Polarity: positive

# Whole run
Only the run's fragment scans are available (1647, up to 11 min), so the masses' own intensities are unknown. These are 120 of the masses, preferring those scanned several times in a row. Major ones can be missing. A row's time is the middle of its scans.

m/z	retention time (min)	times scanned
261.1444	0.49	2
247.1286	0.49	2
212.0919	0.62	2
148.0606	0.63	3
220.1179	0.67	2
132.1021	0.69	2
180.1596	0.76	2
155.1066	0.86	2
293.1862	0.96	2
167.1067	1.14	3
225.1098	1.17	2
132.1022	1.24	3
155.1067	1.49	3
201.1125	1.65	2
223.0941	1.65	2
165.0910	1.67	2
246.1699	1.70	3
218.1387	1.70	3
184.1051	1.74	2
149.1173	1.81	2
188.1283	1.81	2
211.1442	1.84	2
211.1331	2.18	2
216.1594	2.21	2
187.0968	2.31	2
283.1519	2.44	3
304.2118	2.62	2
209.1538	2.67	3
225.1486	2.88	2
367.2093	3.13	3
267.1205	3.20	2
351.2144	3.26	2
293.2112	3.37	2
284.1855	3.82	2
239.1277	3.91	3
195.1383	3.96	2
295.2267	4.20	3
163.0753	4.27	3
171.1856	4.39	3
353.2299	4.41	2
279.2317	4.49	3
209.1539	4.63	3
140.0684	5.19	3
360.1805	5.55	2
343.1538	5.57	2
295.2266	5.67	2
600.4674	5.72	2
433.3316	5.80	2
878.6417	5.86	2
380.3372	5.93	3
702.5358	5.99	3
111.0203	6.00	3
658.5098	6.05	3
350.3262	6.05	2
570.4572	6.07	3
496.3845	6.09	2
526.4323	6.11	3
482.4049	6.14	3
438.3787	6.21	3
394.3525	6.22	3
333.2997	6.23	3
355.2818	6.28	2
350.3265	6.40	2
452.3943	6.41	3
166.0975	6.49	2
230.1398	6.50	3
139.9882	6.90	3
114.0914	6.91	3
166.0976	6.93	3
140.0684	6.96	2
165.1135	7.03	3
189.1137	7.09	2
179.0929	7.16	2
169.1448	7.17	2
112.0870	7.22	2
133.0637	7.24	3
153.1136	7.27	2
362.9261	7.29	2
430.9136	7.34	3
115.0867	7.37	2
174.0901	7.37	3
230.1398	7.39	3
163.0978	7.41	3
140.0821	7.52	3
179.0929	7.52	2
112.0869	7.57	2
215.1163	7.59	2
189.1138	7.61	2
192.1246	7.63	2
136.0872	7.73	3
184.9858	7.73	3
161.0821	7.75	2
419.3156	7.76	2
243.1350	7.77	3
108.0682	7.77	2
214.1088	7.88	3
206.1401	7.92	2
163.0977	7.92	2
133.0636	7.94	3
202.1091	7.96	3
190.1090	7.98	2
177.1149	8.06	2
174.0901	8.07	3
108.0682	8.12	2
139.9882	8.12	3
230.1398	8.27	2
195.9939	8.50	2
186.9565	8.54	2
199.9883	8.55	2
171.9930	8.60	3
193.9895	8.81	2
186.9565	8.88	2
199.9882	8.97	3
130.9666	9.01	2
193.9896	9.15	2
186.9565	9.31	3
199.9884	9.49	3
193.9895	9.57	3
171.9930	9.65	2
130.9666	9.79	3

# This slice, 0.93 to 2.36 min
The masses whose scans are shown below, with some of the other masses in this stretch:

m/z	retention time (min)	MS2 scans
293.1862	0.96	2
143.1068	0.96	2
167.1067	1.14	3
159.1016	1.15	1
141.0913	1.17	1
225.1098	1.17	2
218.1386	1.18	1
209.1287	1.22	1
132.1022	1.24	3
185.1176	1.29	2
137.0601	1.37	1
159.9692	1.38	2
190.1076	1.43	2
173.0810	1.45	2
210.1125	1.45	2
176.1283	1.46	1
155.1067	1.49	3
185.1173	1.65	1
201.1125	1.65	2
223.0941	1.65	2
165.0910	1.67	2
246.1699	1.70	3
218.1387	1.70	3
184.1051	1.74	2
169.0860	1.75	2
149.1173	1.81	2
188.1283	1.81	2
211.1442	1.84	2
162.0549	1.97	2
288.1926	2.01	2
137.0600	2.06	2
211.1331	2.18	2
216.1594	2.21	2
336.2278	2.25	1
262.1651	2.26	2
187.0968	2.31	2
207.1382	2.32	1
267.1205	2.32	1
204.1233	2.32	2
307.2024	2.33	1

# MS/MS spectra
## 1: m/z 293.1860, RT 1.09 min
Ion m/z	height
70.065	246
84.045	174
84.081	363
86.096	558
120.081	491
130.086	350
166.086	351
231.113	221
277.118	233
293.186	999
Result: Composition C16H25N2O3+; not identified further. Estimated probability 0.99.
Annotated peaks: 293.186 = C16H25N2O3+ precursor; 231.113 = C13H15N2O2+; 166.086 = C9H12NO2+ (loss of C7H13NO); 130.086 = C6H12NO2+ (loss of C10H13NO); 120.081 = C8H10N+ (loss of C8H15NO3); 86.096 = C5H12N+; 84.081 = C5H10N+; 84.045 = C4H6NO+; 70.065 = C4H8N+

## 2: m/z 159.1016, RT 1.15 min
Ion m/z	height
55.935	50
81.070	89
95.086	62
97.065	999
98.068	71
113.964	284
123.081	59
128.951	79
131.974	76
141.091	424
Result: Ion C8H15O3+, likely [M+H]+ of C8H14O3; structure open. Estimated probability 0.96.
Annotated peaks: 141.091 = C8H13O2+ (loss of H2O); 123.081 = C8H11O+ (loss of 2 H2O); 97.065 = C6H9O+ (loss of C2H6O2); 95.086 = C7H11+ (loss of CH2O2 + H2O); 81.070 = C6H9+ (loss of C2H6O3)

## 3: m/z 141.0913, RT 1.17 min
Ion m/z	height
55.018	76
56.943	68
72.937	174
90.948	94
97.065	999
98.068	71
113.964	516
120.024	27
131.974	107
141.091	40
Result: Elutes with scan 2, and together they fit one molecule, C8H14O3, as [M+H]+ there and [M+H-H2O]+ here. The ion is then C8H13O2+.
Annotated peaks: 141.091 = C8H13O2+ precursor; 97.065 = C6H9O+ (loss of C2H4O); 55.018 = C3H3O+ (loss of C5H10O)
Possible structures for C8H12O2 [M+H]+ (probability): ethenyl hex-2-enoate, C=COC(=O)C=CCCC (0.23); 6-ethenoxyhex-1-en-3-one, C=COCCCC(=O)C=C (0.07); CCCC=CC(=O)CC=O (in silico) (0.05); 5-oxooct-6-enal, CC=CC(=O)CCCC=O (0.04); ethenyl 4-methylpent-2-enoate, C=COC(=O)C=CC(C)C (0.04); none of these (0.57)

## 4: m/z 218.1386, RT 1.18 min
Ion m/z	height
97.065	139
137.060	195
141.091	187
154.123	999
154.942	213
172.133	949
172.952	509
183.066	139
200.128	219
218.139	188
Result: Composition C10H20NO4+; not identified further. Estimated probability 1.00. Class: Carboxylic acids and derivatives.
Annotated peaks: 218.139 = C10H20NO4+ precursor; 200.128 = C10H18NO3+ (loss of H2O); 172.133 = C9H18NO2+ (loss of CH2O2); 154.123 = C9H16NO+ (loss of CH2O2 + H2O); 141.091 = C8H13O2+ (loss of C2H7NO2); 137.060 = C8H9O2+; 97.065 = C6H9O+ (loss of C4H11NO3)

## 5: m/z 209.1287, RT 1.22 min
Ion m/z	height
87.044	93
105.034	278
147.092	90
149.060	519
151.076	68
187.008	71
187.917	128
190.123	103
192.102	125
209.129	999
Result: Composition C11H17N2O2+; not identified further. Estimated probability 0.98.
Annotated peaks: 209.129 = C11H17N2O2+ precursor; 192.102 = C11H14NO2+ (loss of NH3); 151.076 = C9H11O2+ (loss of C2H6N2); 149.060 = C9H9O2+ (loss of C2H8N2); 147.092 = C9H11N2+ (loss of C2H6O2); 105.034 = C7H5O+ (loss of C4H12N2O); 87.044 = C4H7O2+ (loss of C7H10N2)

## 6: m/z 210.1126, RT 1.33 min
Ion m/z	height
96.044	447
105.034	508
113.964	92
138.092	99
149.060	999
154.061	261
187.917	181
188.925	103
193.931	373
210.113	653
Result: Composition C11H16NO3+; not identified further. Estimated probability 0.96.
Annotated peaks: 210.113 = C11H16NO3+ precursor; 149.060 = C9H9O2+ (loss of C2H7NO); 138.092 = C8H12NO+ (loss of C3H4O2); 105.034 = C7H5O+ (loss of C4H11NO2); 96.044 = C5H6NO+ (loss of C6H10O2)
Possible structures for C11H15NO3 [M+H]+ (probability): N,N-bis(2-hydroxyethyl)benzamide, O=C(c1ccccc1)N(CCO)CCO (0.21); none of these (0.79)

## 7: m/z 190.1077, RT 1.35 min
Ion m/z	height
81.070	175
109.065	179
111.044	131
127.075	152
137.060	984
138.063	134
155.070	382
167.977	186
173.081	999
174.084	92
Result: Ion C8H16NO4+, likely [M+NH4]+ of C8H12O4; structure open. Estimated probability 0.96.
Annotated peaks: 173.081 = C8H13O4+ (loss of NH3); 155.070 = C8H11O3+ (loss of H2O + NH3); 137.060 = C8H9O2+ (loss of 2 H2O + NH3); 127.075 = C7H11O2+ (loss of CH5NO2); 111.044 = C6H7O2+; 109.065 = C7H9O+; 81.070 = C6H9+ (loss of C2H7NO4)

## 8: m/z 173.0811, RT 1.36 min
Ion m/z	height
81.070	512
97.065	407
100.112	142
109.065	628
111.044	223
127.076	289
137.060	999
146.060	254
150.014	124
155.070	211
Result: Comes out with scan 7, and together they fit one molecule, C8H12O4, as [M+NH4]+ there and [M+H]+ here. So this ion is probably C8H13O4+.
Annotated peaks: 155.070 = C8H11O3+ (loss of H2O); 137.060 = C8H9O2+ (loss of 2 H2O); 127.076 = C7H11O2+ (loss of CH2O2); 111.044 = C6H7O2+ (loss of C2H6O2); 109.065 = C7H9O+ (loss of CH2O2 + H2O); 97.065 = C6H9O+ (loss of C2H4O3); 81.070 = C6H9+ (loss of C2H4O4)

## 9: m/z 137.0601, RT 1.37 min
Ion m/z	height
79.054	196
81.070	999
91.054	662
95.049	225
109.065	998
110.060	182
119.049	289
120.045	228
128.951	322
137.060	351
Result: Composition C8H9O2+; not identified further. Estimated probability 1.00.
Annotated peaks: 137.060 = C8H9O2+ precursor; 119.049 = C8H7O+ (loss of H2O); 109.065 = C7H9O+ (loss of CO); 95.049 = C6H7O+ (loss of C2H2O); 91.054 = C7H7+ (loss of CH2O2); 81.070 = C6H9+ (loss of C2O2); 79.054 = C6H7+ (loss of C2H2O2)

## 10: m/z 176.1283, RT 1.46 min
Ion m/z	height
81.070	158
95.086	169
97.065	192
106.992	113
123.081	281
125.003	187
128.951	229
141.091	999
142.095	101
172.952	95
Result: Ion C8H18NO3+, likely [M+NH4]+ of C8H14O3; structure open. Estimated probability 0.93.
Annotated peaks: 141.091 = C8H13O2+ (loss of H2O + NH3); 123.081 = C8H11O+ (loss of 2 H2O + NH3); 97.065 = C6H9O+; 95.086 = C7H11+; 81.070 = C6H9+
Possible structures for C8H14O3 [M+NH4]+ (probability): 5-ethyl-5-[(1R)-1-hydroxyethyl]oxolan-2-one, CCC1(C(C)O)CCC(=O)O1 (0.05); 4-ethyl-5-oxohexanoic acid, CCC(CCC(=O)O)C(C)=O (0.05); 6-(1-hydroxyethyl)-5-methyloxan-2-one, CC(O)C1OC(=O)CCC1C (0.04); none of these (0.86)

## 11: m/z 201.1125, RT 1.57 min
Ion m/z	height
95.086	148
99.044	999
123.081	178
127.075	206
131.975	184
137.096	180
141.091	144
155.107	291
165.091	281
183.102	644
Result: Composition C10H17O4+; not identified further. Estimated probability 1.00.
Annotated peaks: 183.102 = C10H15O3+ (loss of H2O); 165.091 = C10H13O2+ (loss of 2 H2O); 155.107 = C9H15O2+ (loss of CH2O2); 141.091 = C8H13O2+ (loss of C2H4O2); 137.096 = C9H13O+ (loss of CH2O2 + H2O); 127.075 = C7H11O2+ (loss of C3H6O2); 123.081 = C8H11O+ (loss of C2H6O3); 99.044 = C5H7O2+ (loss of C5H10O2); 95.086 = C7H11+ (loss of C3H6O4)

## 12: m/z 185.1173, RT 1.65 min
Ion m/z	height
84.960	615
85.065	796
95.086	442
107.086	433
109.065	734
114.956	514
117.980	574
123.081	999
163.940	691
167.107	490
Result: Ion C10H17O3+, likely [M+H]+ of C10H16O3; structure open. Estimated probability 0.93.
Annotated peaks: 167.107 = C10H15O2+ (loss of H2O); 123.081 = C8H11O+ (loss of C2H6O2); 109.065 = C7H9O+ (loss of C3H8O2); 107.086 = C8H11+ (loss of C2H6O3); 95.086 = C7H11+ (loss of C3H6O3); 85.065 = C5H9O+ (loss of C5H8O2)

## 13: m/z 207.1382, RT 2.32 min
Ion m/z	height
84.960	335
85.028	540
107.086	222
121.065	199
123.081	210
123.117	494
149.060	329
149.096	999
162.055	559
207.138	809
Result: Ion C13H19O2+, likely [M+H]+ of C13H18O2; structure open. Estimated probability 0.85.
Annotated peaks: 207.138 = C13H19O2+ precursor; 149.096 = C10H13O+ (loss of C3H6O); 149.060 = C9H9O2+ (loss of C4H10); 123.117 = C9H15+ (loss of C4H4O2); 123.081 = C8H11O+ (loss of C5H8O); 121.065 = C8H9O+ (loss of C5H10O); 107.086 = C8H11+ (loss of C5H8O2); 85.028 = C4H5O2+ (loss of C9H14)

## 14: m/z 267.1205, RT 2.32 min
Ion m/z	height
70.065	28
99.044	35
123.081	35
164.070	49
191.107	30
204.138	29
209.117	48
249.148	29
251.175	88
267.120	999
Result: Fragments with one fitting formula: 123.081 C8H11O+, 99.044 C5H7O2+, 70.065 C4H8N+. Commonly read as 70.065 (proline immonium), though other structures fit.

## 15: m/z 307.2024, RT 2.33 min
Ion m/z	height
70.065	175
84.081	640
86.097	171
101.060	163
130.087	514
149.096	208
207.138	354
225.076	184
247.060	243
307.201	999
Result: Tentative composition C17H27N2O3+. The call may need more than this one scan. Estimated probability 0.57.
Annotated peaks: 307.201 = C17H27N2O3+ precursor; 207.138 = C13H19O2+ (loss of C4H8N2O); 149.096 = C10H13O+ (loss of C7H14N2O2); 130.087 = C6H12NO2+ (loss of C11H15NO); 101.060 = C5H9O2+; 86.097 = C5H12N+; 84.081 = C5H10N+; 70.065 = C4H8N+

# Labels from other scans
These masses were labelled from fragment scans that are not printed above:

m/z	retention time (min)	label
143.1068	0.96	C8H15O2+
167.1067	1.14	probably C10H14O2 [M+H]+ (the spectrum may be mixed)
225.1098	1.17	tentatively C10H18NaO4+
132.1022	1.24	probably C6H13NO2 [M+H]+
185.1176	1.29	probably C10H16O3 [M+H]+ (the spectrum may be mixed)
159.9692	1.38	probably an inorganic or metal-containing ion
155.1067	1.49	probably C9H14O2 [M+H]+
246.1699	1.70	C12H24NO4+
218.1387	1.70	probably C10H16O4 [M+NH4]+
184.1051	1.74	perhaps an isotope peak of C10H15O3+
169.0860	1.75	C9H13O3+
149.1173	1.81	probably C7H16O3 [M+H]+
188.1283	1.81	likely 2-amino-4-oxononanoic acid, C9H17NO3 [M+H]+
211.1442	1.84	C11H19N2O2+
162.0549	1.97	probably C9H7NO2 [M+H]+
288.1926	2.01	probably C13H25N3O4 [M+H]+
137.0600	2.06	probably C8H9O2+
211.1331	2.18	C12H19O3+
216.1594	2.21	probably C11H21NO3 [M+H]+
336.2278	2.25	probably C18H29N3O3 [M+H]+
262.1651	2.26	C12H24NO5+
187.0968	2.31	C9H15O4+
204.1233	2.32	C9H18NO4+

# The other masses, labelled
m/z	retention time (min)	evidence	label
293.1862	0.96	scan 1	C16H25N2O3+
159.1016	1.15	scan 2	probably C8H14O3 [M+H]+
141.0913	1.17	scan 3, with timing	probably [M+H-H2O]+ of the molecule that gives 159.1016 (C8H14O3)
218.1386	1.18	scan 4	C10H20NO4+
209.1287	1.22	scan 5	C11H17N2O2+
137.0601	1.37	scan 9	C8H9O2+
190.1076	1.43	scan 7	probably C8H12O4 [M+NH4]+
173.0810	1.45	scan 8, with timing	probably [M+H]+ of the molecule that gives 190.1076 (C8H12O4)
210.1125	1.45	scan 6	C11H16NO3+
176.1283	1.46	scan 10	probably C8H14O3 [M+NH4]+
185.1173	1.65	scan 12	probably C10H16O3 [M+H]+
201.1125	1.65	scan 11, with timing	probably [M+H]+ of the molecule that gives 218.1387 (C10H16O4)
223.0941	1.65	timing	probably [M+Na]+ of the molecule that gives 218.1387 (C10H16O4)
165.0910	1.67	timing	probably [M+H-2H2O]+ of the molecule that gives 218.1387 (C10H16O4)
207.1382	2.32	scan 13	probably C13H18O2 [M+H]+
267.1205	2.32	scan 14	unassigned
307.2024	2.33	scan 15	tentatively C17H27N2O3+

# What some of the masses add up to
- At 1.15 min, 2 masses probably come from one molecule, C8H14O3: 159.1016 [M+H]+ and 141.0913 [M+H-H2O]+.
- At 1.43 min, 2 masses probably come from one molecule, C8H12O4: 190.1076 [M+NH4]+ and 173.0810 [M+H]+.
- At 1.70 min, 4 masses probably come from one molecule, C10H16O4: 218.1387 [M+NH4]+, 201.1125 [M+H]+, 223.0941 [M+Na]+ and 165.0910 [M+H-2H2O]+.